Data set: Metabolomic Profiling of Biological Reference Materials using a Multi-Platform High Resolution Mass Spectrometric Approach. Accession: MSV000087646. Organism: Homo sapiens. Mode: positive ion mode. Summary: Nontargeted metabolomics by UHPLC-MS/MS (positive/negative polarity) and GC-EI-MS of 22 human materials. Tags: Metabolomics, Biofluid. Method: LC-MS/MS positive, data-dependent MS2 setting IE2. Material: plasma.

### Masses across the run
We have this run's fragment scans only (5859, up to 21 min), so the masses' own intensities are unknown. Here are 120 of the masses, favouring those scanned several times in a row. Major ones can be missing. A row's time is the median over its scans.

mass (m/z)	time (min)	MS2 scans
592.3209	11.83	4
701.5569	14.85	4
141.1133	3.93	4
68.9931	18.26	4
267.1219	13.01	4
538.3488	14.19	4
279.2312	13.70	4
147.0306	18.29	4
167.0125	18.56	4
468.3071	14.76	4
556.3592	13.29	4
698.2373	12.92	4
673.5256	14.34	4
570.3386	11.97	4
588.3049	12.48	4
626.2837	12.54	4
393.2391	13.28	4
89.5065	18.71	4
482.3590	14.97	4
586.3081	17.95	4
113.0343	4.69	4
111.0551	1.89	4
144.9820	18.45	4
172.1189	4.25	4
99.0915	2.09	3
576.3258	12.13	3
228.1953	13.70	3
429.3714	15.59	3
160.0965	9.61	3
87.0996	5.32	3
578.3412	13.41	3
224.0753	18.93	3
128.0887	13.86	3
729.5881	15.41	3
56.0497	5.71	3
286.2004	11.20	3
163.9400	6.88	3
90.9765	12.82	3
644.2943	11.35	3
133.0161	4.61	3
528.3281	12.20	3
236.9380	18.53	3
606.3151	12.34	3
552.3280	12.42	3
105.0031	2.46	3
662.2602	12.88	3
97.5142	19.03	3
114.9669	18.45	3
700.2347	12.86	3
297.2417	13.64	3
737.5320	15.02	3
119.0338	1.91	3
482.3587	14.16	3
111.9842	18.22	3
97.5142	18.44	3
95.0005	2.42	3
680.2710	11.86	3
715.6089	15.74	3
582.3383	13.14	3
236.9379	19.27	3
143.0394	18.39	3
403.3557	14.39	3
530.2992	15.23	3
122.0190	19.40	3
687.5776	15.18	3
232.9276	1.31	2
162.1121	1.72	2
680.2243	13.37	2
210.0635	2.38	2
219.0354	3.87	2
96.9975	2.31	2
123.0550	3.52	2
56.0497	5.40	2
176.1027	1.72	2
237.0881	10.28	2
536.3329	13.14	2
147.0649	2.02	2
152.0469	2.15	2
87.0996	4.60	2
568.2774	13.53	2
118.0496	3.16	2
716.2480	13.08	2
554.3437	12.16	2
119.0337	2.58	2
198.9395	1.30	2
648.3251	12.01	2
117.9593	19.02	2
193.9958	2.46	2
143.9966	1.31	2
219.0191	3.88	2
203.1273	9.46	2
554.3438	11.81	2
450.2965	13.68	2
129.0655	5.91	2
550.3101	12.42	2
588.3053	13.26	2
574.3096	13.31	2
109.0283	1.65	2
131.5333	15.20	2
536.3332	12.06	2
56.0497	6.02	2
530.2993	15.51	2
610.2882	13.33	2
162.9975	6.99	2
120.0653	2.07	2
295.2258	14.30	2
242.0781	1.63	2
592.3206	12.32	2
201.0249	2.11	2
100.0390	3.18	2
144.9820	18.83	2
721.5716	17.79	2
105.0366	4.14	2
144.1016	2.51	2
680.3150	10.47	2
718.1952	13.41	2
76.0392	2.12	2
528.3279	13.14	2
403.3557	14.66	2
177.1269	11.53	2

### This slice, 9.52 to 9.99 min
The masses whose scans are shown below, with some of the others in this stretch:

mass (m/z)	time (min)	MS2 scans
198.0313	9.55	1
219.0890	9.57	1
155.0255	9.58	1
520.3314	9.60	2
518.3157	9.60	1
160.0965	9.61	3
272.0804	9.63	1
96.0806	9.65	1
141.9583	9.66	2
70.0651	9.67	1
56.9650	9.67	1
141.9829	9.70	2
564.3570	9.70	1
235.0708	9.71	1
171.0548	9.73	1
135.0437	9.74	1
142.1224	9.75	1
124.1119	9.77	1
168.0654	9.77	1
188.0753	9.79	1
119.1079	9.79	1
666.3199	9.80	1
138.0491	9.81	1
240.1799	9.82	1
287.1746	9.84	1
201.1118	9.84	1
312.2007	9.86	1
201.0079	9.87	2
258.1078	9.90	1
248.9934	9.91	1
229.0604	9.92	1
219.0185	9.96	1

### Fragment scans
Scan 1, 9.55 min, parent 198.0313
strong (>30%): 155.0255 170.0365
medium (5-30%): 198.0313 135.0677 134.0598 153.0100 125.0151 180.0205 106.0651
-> Ion formula C9H9ClNO2+; adduct and structure open.
Assigned peaks: 198.0313 C9H9ClNO2+ precursor | 180.0205 C9H7ClNO+ loss of H2O | 170.0365 C8H9ClNO+ loss of CO | 155.0255 C8H8ClO+ loss of HNCO | 153.0100 C8H6ClO+ loss of CH3NO | 135.0677 C8H9NO+• | 134.0598 C8H8NO+ loss of CHClO | 125.0151 C7H6Cl+ loss of C2H3NO2 | 106.0651 C7H8N+ loss of C2HClO2

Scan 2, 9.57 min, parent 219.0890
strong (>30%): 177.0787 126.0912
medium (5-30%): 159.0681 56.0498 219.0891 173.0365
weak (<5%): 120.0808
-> Ion C9H16ClN2O2+, likely [M+H]+ of C9H15ClN2O2; structure open.
Assigned peaks: 219.0891 C9H16ClN2O2+ precursor | 177.0787 C7H14ClN2O+ loss of C2H2O | 173.0365 C8H10ClO2+ loss of CH6N2 | 159.0681 C7H12ClN2+ loss of C2H4O2 | 126.0912 C7H12NO+ loss of C2H4ClNO | 120.0808 C8H10N+ | 56.0498 C3H6N+

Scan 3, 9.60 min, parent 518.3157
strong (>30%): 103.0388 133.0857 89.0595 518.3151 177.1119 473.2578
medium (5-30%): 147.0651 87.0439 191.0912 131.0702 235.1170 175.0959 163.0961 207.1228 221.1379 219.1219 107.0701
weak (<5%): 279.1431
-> Ion C22H48NO12+, likely [M+NH4]+ of C22H44O12; structure open. Class: Carboxylic acids and derivatives.
Chance of each structure for C22H44O12 [M+NH4]+: CCOC(=O)COCCOCCOCCOCCOCCOCCOCCOCCOCCO (in silico), p=0.20 | COC(=O)CCOCCOCCOCCOCCOCCOCCOCCOCCOCCO, p=0.03 | none of these, p=0.77
Assigned peaks: 518.3151 C22H48NO12+ precursor | 473.2578 C20H41O12+ loss of C2H7N | 279.1431 C12H23O7+ | 235.1170 C10H19O6+ | 221.1379 C10H21O5+ | 219.1219 C10H19O5+ | 207.1228 C9H19O5+ | 191.0912 C8H15O5+ | 177.1119 C8H17O4+ | 175.0959 C8H15O4+ | 163.0961 C7H15O4+ | 147.0651 C6H11O4+ | 133.0857 C6H13O3+ | 131.0702 C6H11O3+ | 107.0701 C4H11O3+ | 103.0388 C4H7O3+ | 89.0595 C4H9O2+ | 87.0439 C4H7O2+

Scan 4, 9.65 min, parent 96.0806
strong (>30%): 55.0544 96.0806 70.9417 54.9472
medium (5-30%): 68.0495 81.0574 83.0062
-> Ion formula C6H10N+; adduct and structure open.
Assigned peaks: 96.0806 C6H10N+ precursor | 68.0495 C4H6N+ loss of C2H4 | 55.0544 C4H7+ loss of C2H3N

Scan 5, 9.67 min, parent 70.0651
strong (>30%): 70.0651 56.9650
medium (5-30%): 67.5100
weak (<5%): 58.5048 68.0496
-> Ion formula C4H8N+; adduct and structure open. This ion alone may not settle the call.

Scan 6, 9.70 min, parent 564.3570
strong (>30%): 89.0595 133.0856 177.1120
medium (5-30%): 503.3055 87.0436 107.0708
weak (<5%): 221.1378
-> Tentative: dodecaethylene glycol (C24H50O13, [M+NH4]+), OCCOCCOCCOCCOCCOCCOCCOCCOCCOCCOCCOCCO, or a close isomer. Belongs to Organic oxygen compounds / Organooxygen compounds.
Assigned peaks: 503.3055 C22H47O12+ loss of C2H7NO | 221.1378 C10H21O5+ | 177.1120 C8H17O4+ | 133.0856 C6H13O3+ | 89.0595 C4H9O2+ | 87.0436 C4H7O2+

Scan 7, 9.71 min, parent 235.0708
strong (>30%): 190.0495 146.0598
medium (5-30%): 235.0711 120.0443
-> Ion formula C11H11N2O4+; adduct and structure open.
Chance of each structure: 2-[(2-aminobenzoyl)amino]butanedioic acid, Nc1ccccc1C(=O)NC(CC(=O)O)C(=O)O as [M+H-H2O]+, p=0.14 | O=C(O)CC1NC(=O)c2ccccc2NC1=O as [M+H]+, p=0.03 | none of these, p=0.83
Assigned peaks: 235.0711 C11H11N2O4+ precursor | 190.0495 C10H8NO3+ loss of CH3NO | 146.0598 C9H8NO+ loss of C2H3NO3 | 120.0443 C7H6NO+

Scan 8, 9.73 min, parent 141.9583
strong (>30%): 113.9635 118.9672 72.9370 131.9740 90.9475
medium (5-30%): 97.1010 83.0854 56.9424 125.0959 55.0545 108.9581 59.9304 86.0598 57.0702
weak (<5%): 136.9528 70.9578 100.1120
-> Likely inorganic or metal-containing ion.

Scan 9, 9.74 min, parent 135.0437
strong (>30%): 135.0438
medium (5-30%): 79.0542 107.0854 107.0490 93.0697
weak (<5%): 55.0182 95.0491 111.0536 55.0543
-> Ion formula C8H7O2+; adduct and structure open.
Assigned peaks: 135.0438 C8H7O2+ precursor | 107.0490 C7H7O+ loss of CO | 79.0542 C6H7+ loss of C2O2 | 55.0182 C3H3O+ loss of C5H4O

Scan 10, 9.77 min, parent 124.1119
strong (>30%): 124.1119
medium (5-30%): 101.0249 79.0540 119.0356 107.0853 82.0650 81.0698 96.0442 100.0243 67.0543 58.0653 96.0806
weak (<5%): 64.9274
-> Ion formula C8H14N+; adduct and structure open.
Assigned peaks: 124.1119 C8H14N+ precursor | 107.0853 C8H11+ loss of NH3 | 96.0806 C6H10N+ loss of C2H4 | 82.0650 C5H8N+ loss of C3H6 | 81.0698 C6H9+ loss of C2H5N | 79.0540 C6H7+ loss of C2H7N | 67.0543 C5H7+ loss of C3H7N | 58.0653 C3H8N+ loss of C5H6

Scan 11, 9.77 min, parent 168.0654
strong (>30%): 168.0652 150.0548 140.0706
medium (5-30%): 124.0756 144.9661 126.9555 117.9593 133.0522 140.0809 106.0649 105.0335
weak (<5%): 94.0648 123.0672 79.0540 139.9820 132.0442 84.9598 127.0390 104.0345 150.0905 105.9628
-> Ion C8H10NO3+, likely [M+H]+ of C8H9NO3; structure open.
Chance of each structure for C8H9NO3 [M+H]+: Pyridoxal, Cc1ncc(CO)c(C=O)c1O, p=0.17 | none of these, p=0.83
Assigned peaks: 168.0652 C8H10NO3+ precursor | 150.0548 C8H8NO2+ loss of H2O | 140.0706 C7H10NO2+ loss of CO | 133.0522 C8H7NO+• | 132.0442 C8H6NO+ loss of 2 H2O | 127.0390 C6H7O3+ loss of C2H3N | 124.0756 C7H10NO+ loss of CO2 | 106.0649 C7H8N+ loss of CH2O3 | 105.0335 C7H5O+ loss of CH5NO2 | 104.0345 C3H6NO3+ loss of C5H4 | 94.0648 C6H8N+ loss of C2H2O3 | 79.0540 C6H7+ loss of C2H3NO3

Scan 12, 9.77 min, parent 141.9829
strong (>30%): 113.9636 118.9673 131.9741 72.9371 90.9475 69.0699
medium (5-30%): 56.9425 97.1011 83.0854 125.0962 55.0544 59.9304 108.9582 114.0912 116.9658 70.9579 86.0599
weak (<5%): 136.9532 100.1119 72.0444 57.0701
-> Likely inorganic or metal-containing ion.

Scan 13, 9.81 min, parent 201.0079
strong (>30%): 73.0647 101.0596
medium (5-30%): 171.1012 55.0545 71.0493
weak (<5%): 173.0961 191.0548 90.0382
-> Unassigned.

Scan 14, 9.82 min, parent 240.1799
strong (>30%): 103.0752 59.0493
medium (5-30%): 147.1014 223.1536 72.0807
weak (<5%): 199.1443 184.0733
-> C10H22O5, seen as [M+NH4]+; assigned to Tetraglyme, COCCOCCOCCOCCOC. Class: Organooxygen compounds.
Chance of each structure for C10H22O5 [M+NH4]+: Tetraglyme, COCCOCCOCCOCCOC, p=0.98 | none of these, p=0.02
Assigned peaks: 223.1536 C10H23O5+ loss of NH3 | 147.1014 C7H15O3+ | 103.0752 C5H11O2+ | 59.0493 C3H7O+

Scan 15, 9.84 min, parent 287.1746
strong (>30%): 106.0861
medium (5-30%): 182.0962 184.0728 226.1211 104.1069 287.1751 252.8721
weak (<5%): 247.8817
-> Ion C17H23N2O2+, likely [M+H]+ of C17H22N2O2; structure open.
Chance of each structure for C17H22N2O2 [M+H]+: CC(OCC[N+](C)(C)[O-])(c1ccccc1)c1ccccn1, p=0.48 | none of these, p=0.52
Assigned peaks: 287.1751 C17H23N2O2+ precursor | 182.0962 C13H12N+ | 106.0861 C4H12NO2+ | 104.1069 C5H14NO+

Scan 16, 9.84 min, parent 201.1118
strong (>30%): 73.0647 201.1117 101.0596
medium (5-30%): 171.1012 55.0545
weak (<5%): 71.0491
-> Ion formula C10H17O4+; adduct and structure open.
Assigned peaks: 201.1117 C10H17O4+ precursor | 171.1012 C9H15O3+ loss of CH2O | 101.0596 C5H9O2+ | 73.0647 C4H9O+ | 71.0491 C4H7O+ | 55.0545 C4H7+

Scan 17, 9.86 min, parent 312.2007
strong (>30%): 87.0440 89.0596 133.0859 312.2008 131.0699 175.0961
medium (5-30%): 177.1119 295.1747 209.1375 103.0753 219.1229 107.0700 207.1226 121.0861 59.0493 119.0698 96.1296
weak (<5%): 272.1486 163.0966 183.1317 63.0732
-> Ion C13H30NO7+, likely [M+NH4]+ of C13H26O7; structure open.
Chance of each structure for C13H26O7 [M+NH4]+: COCCOCCOCCOCCOCCC(=O)OC, p=0.29 | OCCOCCOCCOCCOCCOCC1CO1, p=0.04 | COCCOCCOCCOCCOCCOCC=O, p=0.04 | none of these, p=0.63
Assigned peaks: 312.2008 C13H30NO7+ precursor | 295.1747 C13H27O7+ loss of NH3 | 219.1229 C10H19O5+ | 209.1375 C9H21O5+ | 207.1226 C9H19O5+ | 177.1119 C8H17O4+ | 163.0966 C7H15O4+ | 133.0859 C6H13O3+ | 131.0699 C6H11O3+ | 121.0861 C5H13O3+ | 119.0698 C5H11O3+ | 107.0700 C4H11O3+ | 103.0753 C5H11O2+ | 89.0596 C4H9O2+ | 87.0440 C4H7O2+ | 59.0493 C3H7O+

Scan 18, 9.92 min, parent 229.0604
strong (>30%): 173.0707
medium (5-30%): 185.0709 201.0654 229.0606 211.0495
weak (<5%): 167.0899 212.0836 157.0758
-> Ion C12H9N2O3+, likely [M+H]+ of C12H8N2O3; structure open.
Assigned peaks: 229.0606 C12H9N2O3+ precursor | 211.0495 C12H7N2O2+ loss of H2O | 201.0654 C11H9N2O2+ loss of CO | 185.0709 C11H9N2O+ loss of CO2 | 173.0707 C10H9N2O+ loss of C2O2 | 157.0758 C10H9N2+ loss of C2O3

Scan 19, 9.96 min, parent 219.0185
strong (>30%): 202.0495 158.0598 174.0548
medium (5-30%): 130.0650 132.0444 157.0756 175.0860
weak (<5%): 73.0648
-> Unassigned.

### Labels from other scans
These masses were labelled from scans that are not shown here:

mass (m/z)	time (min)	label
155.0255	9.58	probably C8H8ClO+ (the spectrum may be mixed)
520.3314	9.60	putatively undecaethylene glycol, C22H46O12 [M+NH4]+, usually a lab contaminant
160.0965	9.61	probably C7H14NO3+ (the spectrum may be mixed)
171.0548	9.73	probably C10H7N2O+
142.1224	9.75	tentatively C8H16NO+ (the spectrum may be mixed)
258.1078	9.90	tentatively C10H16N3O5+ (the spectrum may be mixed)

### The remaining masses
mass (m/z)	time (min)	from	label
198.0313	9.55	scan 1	C9H9ClNO2+
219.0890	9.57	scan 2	probably C9H15ClN2O2 [M+H]+
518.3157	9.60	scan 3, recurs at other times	probably C22H44O12 [M+NH4]+ (perhaps background, or a peak's tail)
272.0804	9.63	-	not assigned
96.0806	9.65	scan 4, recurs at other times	C6H10N+ (perhaps background, or a peak's tail)
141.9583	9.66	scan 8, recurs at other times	probably an inorganic or metal-containing ion (perhaps background, or a peak's tail)
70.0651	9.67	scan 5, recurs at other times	probably C4H8N+ (perhaps background, or a peak's tail)
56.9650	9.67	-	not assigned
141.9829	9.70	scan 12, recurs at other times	probably an inorganic or metal-containing ion (perhaps background, or a peak's tail)
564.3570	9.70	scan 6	tentatively dodecaethylene glycol or an isomer, C24H50O13 [M+NH4]+, usually a lab contaminant
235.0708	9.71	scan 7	C11H11N2O4+
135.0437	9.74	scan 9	C8H7O2+
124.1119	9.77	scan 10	C8H14N+
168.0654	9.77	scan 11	probably C8H9NO3 [M+H]+
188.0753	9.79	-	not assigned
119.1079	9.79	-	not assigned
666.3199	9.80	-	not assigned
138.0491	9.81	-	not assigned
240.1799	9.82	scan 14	Tetraglyme, C10H22O5 [M+NH4]+, usually a lab contaminant
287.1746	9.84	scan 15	probably C17H22N2O2 [M+H]+
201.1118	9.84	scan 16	C10H17O4+
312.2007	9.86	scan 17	probably C13H26O7 [M+NH4]+
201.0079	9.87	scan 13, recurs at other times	not assigned (perhaps background, or a peak's tail)
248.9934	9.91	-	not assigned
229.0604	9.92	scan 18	probably C12H8N2O3 [M+H]+
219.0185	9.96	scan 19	not assigned